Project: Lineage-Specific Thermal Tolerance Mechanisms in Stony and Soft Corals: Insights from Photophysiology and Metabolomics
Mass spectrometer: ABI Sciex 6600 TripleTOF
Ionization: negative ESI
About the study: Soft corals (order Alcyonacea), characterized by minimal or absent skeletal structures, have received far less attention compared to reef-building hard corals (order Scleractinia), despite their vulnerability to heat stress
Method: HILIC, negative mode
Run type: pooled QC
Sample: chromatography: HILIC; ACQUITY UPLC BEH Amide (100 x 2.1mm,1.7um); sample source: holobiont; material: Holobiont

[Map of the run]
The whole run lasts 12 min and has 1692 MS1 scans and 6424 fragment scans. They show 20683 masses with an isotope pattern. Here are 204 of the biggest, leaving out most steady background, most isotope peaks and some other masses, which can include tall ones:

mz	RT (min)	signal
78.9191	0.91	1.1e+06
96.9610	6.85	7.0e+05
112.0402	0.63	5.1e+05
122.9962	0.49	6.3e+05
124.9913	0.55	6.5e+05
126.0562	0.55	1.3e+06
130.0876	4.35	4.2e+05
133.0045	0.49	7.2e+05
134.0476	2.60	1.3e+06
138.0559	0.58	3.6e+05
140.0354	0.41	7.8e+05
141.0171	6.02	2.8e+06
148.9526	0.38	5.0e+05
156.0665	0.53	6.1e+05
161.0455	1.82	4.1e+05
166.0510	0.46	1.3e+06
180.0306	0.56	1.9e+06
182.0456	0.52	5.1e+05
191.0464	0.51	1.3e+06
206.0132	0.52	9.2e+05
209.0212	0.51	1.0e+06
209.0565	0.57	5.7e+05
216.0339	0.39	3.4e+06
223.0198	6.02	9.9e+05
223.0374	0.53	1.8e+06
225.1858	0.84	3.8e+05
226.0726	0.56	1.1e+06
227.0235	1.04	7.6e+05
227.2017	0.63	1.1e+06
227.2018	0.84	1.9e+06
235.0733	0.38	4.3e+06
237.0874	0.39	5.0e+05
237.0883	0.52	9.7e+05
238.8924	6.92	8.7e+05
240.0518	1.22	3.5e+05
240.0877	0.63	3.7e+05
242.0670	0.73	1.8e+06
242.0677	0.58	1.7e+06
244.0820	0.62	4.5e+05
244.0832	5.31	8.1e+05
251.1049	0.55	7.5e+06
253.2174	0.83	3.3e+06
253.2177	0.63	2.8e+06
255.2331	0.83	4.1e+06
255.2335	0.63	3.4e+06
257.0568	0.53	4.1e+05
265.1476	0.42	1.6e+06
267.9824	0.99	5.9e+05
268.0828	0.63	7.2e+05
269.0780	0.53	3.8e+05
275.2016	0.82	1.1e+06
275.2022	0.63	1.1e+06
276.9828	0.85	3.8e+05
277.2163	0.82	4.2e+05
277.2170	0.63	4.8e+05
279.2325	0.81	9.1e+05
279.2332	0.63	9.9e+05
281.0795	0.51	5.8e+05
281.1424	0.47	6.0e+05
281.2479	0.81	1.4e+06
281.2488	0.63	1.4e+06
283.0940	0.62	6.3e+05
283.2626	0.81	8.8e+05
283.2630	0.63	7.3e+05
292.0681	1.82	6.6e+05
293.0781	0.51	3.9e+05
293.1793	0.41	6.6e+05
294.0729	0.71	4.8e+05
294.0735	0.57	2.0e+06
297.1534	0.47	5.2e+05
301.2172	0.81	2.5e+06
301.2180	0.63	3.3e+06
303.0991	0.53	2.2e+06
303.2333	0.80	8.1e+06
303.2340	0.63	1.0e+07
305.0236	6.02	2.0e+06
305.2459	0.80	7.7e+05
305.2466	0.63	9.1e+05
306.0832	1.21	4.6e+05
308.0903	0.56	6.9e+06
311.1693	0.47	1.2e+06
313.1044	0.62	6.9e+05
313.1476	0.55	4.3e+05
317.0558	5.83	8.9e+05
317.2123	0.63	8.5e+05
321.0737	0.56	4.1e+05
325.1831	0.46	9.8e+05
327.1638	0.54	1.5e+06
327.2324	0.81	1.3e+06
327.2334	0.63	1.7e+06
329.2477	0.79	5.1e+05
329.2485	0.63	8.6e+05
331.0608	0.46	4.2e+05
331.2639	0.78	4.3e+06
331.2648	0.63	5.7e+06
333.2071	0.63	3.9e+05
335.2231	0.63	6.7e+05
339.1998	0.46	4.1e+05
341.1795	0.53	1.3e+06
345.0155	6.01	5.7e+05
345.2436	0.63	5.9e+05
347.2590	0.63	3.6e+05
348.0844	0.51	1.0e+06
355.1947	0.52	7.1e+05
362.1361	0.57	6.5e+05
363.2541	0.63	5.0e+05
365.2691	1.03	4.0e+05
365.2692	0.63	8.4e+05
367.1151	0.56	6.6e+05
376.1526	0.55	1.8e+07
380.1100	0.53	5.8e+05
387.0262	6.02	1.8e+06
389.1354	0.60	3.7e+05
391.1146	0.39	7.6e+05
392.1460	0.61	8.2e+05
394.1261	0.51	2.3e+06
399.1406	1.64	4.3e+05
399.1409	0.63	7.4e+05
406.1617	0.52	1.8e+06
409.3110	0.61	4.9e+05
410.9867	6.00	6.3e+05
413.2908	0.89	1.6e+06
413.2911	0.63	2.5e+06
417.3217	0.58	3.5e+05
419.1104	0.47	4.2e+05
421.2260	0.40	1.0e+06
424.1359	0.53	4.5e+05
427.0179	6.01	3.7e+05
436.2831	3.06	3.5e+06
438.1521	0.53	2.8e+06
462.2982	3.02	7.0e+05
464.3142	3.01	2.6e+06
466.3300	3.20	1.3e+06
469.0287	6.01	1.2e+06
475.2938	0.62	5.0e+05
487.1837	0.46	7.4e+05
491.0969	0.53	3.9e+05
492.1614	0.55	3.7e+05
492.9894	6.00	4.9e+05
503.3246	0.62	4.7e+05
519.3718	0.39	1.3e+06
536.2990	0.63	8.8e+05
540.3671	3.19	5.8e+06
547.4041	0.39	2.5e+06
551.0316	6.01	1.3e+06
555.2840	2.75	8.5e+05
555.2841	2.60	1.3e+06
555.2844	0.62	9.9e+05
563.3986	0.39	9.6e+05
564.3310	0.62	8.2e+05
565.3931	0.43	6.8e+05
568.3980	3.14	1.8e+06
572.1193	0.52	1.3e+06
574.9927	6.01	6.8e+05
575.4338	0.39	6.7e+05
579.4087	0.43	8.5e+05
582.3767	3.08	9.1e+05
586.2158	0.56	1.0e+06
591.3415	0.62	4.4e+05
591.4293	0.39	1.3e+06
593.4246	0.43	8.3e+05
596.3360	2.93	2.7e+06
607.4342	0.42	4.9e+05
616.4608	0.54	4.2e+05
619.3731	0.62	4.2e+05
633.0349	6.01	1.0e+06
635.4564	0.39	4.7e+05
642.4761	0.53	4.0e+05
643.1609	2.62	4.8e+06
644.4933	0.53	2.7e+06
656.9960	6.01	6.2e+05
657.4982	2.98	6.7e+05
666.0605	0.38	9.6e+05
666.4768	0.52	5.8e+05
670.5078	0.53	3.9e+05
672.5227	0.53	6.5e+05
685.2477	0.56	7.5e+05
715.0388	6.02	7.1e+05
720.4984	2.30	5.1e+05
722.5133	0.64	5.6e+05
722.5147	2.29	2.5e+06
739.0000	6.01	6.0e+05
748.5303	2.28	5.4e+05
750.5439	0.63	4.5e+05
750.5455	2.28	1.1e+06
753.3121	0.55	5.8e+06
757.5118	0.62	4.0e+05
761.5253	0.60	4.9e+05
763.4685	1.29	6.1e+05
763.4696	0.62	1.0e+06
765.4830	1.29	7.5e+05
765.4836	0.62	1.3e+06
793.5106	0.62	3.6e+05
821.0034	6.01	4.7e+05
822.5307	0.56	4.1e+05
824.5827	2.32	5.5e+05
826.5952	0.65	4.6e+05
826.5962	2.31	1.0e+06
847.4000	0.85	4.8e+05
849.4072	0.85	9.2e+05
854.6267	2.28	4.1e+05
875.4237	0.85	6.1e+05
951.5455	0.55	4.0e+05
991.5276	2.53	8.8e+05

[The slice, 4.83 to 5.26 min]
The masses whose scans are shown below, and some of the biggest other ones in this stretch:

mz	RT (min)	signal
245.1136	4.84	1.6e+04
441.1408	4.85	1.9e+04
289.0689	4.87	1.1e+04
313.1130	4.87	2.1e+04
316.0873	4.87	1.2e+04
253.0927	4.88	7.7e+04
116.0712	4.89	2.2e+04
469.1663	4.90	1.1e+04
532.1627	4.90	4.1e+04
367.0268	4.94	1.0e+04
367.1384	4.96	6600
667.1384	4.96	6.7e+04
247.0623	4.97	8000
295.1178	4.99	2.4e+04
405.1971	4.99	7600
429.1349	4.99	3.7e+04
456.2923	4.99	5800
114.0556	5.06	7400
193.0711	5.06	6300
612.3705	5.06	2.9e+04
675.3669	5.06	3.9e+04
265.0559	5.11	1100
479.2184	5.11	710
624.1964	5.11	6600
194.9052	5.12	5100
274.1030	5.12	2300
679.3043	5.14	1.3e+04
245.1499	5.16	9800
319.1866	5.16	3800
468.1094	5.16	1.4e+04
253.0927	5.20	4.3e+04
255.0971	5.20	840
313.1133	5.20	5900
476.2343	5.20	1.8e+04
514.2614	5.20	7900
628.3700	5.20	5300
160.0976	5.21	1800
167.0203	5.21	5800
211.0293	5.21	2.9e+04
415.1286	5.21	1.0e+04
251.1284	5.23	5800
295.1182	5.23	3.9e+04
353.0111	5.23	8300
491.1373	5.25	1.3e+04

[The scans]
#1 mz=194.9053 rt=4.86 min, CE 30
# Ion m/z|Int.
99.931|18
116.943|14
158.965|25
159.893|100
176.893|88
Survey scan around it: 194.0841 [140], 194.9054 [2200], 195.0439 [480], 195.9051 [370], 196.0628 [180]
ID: Likely inorganic or metal-containing ion. This scan alone may not settle the call. Estimated probability 0.78.

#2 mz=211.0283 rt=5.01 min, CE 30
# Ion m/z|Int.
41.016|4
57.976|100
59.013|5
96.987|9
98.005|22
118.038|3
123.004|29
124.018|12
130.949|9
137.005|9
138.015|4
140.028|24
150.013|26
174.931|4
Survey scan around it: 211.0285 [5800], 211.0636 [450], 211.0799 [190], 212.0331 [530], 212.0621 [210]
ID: Likely formula C7H8N4O2S ([M-H]-, ion C7H7N4O2S-). Estimated probability 0.86.
Peak formulas, by exact mass:
  m/z 150.013 C6H4N3S- (CH3NO2 lost)
  m/z 140.028 C5H6N3S- (C2HNO2 lost)
  m/z 98.005 C4H4NS-
  m/z 96.987 C3HN2S-
  m/z 59.013 C2H3O2-
  m/z 57.976 CNS-

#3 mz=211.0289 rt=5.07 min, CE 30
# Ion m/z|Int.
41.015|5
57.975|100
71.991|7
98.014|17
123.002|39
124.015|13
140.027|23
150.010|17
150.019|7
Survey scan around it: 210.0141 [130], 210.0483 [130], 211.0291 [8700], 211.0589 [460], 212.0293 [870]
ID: Likely formula C7H8N4O2S ([M-H]-, ion C7H7N4O2S-). Estimated probability 0.83.
Peak formulas, by exact mass:
  m/z 124.015 C4H2N3O2- (C3H5NS lost)
  m/z 123.002 C5H3N2S- (C2H4N2O2 lost)
  m/z 71.991 C2H2NS-
  m/z 57.975 CNS-

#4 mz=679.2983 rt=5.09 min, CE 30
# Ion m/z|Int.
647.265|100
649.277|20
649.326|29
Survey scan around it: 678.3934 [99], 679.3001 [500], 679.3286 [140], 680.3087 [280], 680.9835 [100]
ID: Ion formula probably C40H43N2O8-. This scan alone may not settle the call.

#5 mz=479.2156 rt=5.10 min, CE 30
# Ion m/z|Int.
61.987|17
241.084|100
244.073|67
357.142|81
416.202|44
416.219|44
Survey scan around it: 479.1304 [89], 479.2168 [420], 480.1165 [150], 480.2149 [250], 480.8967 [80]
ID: No annotation.

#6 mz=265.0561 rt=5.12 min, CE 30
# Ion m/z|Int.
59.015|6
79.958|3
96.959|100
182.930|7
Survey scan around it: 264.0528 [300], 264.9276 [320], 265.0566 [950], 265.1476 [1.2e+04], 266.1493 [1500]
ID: Likely formula C13H14O4S ([M-H]-, ion C13H13O4S-). Estimated probability 0.83. The spectrum may be mixed.
Peak formulas, by exact mass:
  m/z 96.959 HO4S-
  m/z 59.015 C2H3O2-

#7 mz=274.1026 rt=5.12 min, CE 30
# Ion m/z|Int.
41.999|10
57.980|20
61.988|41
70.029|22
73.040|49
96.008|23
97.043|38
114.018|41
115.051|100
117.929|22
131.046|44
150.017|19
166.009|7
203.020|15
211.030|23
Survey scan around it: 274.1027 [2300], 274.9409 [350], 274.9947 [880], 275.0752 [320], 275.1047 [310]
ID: The ion is C10H16N3O6-. Estimated probability 0.99.
Peak formulas, by exact mass:
  m/z 131.046 C4H7N2O3-
  m/z 115.051 C4H7N2O2-
  m/z 114.018 C4H4NO3-
  m/z 96.008 C4H2NO2-
  m/z 73.040 C2H5N2O-
  m/z 70.029 C3H4NO-
  m/z 41.999 CNO-

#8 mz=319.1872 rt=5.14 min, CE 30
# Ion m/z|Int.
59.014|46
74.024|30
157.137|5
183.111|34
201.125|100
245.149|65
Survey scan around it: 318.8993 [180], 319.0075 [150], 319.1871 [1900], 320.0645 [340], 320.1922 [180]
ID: Ranked ion formulas (unconfirmed): C14H27N2O6-, score 0.56. The first would be C14H28N2O6 as [M-H]-. Under C14H27N2O6-: assigned product ions: 245.149 C11H21N2O4-, 201.125 C9H17N2O3-, 74.024 C2H4NO2-, 59.014 C2H3O2-.

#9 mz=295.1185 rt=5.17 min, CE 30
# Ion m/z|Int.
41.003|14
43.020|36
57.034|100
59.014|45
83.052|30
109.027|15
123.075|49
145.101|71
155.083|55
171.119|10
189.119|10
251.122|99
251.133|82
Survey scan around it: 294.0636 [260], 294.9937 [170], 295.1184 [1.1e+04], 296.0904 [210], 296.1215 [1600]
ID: Ion formula probably C15H19O6-. This scan alone may not settle the call. Much of the strong signal is not assigned to this ion.

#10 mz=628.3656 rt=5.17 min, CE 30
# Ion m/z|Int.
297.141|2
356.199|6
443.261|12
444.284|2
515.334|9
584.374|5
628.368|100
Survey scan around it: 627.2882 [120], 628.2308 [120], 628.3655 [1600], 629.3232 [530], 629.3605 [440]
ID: Ranked ion formulas (unconfirmed): C32H55NO9P-, score 0.16. Precursor loses CO2 to 584.374.

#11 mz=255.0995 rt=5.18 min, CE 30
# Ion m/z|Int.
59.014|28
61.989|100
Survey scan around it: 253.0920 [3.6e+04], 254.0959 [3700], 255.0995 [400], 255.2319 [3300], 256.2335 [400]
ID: Ion formula probably C9H17O8-. The selected precursor is its M+2 isotope peak. The spectrum may be mixed.

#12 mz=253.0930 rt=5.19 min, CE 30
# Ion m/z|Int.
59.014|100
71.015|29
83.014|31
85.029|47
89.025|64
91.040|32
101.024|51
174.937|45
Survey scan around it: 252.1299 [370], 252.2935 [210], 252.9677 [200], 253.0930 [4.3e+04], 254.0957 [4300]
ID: The ion is C9H17O8-. Estimated probability 0.98.
Candidates, with the chance of each:
  2-(alpha-galactosyl)glycerol, OCC(CO)OC1OC(CO)C(O)C(O)C1O as [M-H]- 25%
  OCC(O)COC1OC(CO)C(O)C(O)C1O as [M-H]- 16%
  Eleutheroside C, CCOC1OC(CO)C(O)C(O)C1O as [M+HCOO]- 3%
  none of these 56%
Peak formulas, by exact mass:
  m/z 101.024 C4H5O3-
  m/z 91.040 C3H7O3-
  m/z 89.025 C3H5O3-
  m/z 85.029 C4H5O2-
  m/z 83.014 C4H3O2-
  m/z 71.015 C3H3O2-
  m/z 59.014 C2H3O2-

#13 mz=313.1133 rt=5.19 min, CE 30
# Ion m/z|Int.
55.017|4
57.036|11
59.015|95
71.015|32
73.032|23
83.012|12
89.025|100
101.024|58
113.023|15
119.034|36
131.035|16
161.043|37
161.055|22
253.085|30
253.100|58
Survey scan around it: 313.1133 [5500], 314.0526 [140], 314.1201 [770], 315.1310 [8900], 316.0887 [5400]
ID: Likely formula C9H18O8 ([M+CH3COO]-, ion C11H21O10-). Estimated probability 0.95.
Candidates for C9H18O8 [M+CH3COO]-, with the chance of each:
  OCC(O)COC1OC(CO)C(O)C(O)C1O 27%
  2-(alpha-galactosyl)glycerol, OCC(CO)OC1OC(CO)C(O)C(O)C1O 12%
  3-(2,3-dihydroxypropoxy)-6-(hydroxymethyl)oxane-2,4,5-triol, OCC(O)COC1C(O)OC(CO)C(O)C1O 7%
  6-(2,3-dihydroxypropoxymethyl)oxane-2,3,4,5-tetrol, OCC(O)COCC1OC(O)C(O)C(O)C1O 4%
  CC(O)(CO)OC1OC(CO)C(O)C(O)C1O 3%
  none of these 47%
Peak formulas, by exact mass:
  m/z 131.035 C5H7O4-
  m/z 119.034 C4H7O4-
  m/z 113.023 C5H5O3-
  m/z 101.024 C4H5O3-
  m/z 89.025 C3H5O3-
  m/z 83.012 C4H3O2-
  m/z 59.015 C2H3O2-
  m/z 57.036 C3H5O-

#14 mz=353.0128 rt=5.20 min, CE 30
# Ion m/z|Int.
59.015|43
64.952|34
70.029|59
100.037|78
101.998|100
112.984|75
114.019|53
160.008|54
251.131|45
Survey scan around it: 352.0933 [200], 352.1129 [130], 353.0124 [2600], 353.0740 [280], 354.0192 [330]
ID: Likely formula C10H14N2O8S2 ([M-H]-, ion C10H13N2O8S2-). This scan alone may not settle the call. Estimated probability 0.89.
Peak formulas, by exact mass:
  m/z 114.019 C4H4NO3-
  m/z 70.029 C3H4NO-
  m/z 64.952 HS2-
  m/z 59.015 C2H3O2-

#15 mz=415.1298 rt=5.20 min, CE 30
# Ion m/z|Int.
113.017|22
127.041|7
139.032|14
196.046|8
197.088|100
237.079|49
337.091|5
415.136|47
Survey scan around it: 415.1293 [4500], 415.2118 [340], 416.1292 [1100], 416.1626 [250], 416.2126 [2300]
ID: Ranked ion formulas (unconfirmed): C16H23N4O7S-, score 0.34.

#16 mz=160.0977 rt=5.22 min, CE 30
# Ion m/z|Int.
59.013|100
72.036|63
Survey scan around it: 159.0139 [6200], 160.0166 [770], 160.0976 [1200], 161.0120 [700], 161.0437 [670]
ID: [M-H]- of C7H15NO3; a weak lead is Carnitine, C[N+](C)(C)CC(O)CC(=O)O or something close to it. This scan alone may not settle the call. Estimated probability 0.61.
Candidates, with the chance of each:
  Carnitine, C[N+](C)(C)CC(O)CC(=O)O as [M-H]- 44%
  7-amino-3-hydroxyheptanoic acid, NCCCCC(O)CC(=O)O as [M-H]- (in silico) 3%
  none of these 53%
Peak formulas, by exact mass:
  m/z 59.013 C2H3O2-

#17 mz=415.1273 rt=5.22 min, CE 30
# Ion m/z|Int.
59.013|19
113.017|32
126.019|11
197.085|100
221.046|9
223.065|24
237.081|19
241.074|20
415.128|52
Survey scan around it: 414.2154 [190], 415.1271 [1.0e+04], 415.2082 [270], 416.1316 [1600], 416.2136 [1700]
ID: Ranked ion formulas (unconfirmed): C17H24N2O8P-, score 0.09. Small ions: 59.013 C2H3O2-.

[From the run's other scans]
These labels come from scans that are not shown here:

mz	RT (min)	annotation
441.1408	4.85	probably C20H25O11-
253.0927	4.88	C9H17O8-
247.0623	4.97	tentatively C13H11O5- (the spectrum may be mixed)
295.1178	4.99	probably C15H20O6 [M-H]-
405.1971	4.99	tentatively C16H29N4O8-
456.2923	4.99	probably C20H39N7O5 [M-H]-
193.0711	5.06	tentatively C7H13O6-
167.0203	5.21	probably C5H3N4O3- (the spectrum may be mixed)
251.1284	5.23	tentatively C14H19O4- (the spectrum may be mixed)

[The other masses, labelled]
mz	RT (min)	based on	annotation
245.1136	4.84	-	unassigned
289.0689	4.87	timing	probably [M+Cl]- of the molecule that gives 253.0927 (C9H18O8)
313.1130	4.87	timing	probably [M+CH3COO]- of the molecule that gives 253.0927 (C9H18O8)
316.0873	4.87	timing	probably [M+NO3]- of the molecule that gives 253.0927 (C9H18O8)
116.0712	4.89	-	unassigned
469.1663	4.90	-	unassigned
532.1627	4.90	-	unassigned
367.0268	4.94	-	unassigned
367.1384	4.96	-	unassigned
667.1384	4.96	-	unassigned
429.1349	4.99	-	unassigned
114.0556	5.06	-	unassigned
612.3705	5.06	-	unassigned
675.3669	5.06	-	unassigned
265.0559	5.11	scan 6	probably C13H14O4S [M-H]- (the spectrum may be mixed)
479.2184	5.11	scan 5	unassigned
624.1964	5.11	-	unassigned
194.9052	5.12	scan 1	probably an inorganic or metal-containing ion
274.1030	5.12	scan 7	C10H16N3O6-
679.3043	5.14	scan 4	tentatively C40H43N2O8-
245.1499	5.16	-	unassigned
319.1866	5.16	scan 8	unassigned
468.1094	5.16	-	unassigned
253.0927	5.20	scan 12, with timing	probably [M-H]- of the molecule that gives 313.1133 (C9H18O8)
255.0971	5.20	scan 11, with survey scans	probably an isotope peak of 253.0927
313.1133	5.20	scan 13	probably C9H18O8 [M+CH3COO]-
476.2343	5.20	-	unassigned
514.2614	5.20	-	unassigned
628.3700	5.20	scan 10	unassigned
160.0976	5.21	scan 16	tentatively Carnitine or an isomer, C7H15NO3 [M-H]-
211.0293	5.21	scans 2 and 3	probably C7H8N4O2S [M-H]-
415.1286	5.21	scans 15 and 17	unassigned
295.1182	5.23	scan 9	tentatively C15H19O6- (the spectrum may be mixed)
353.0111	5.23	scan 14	probably C10H14N2O8S2 [M-H]-
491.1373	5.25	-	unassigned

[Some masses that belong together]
- At 4.88 min, 4 masses probably come from one molecule, C9H18O8: 253.0927 [M-H]-, 313.1130 [M+CH3COO]-, 289.0689 [M+Cl]- and 316.0873 [M+NO3]-.
- At 5.20 min, 2 masses probably come from one molecule, C9H18O8: 313.1133 [M+CH3COO]- and 253.0927 [M-H]-.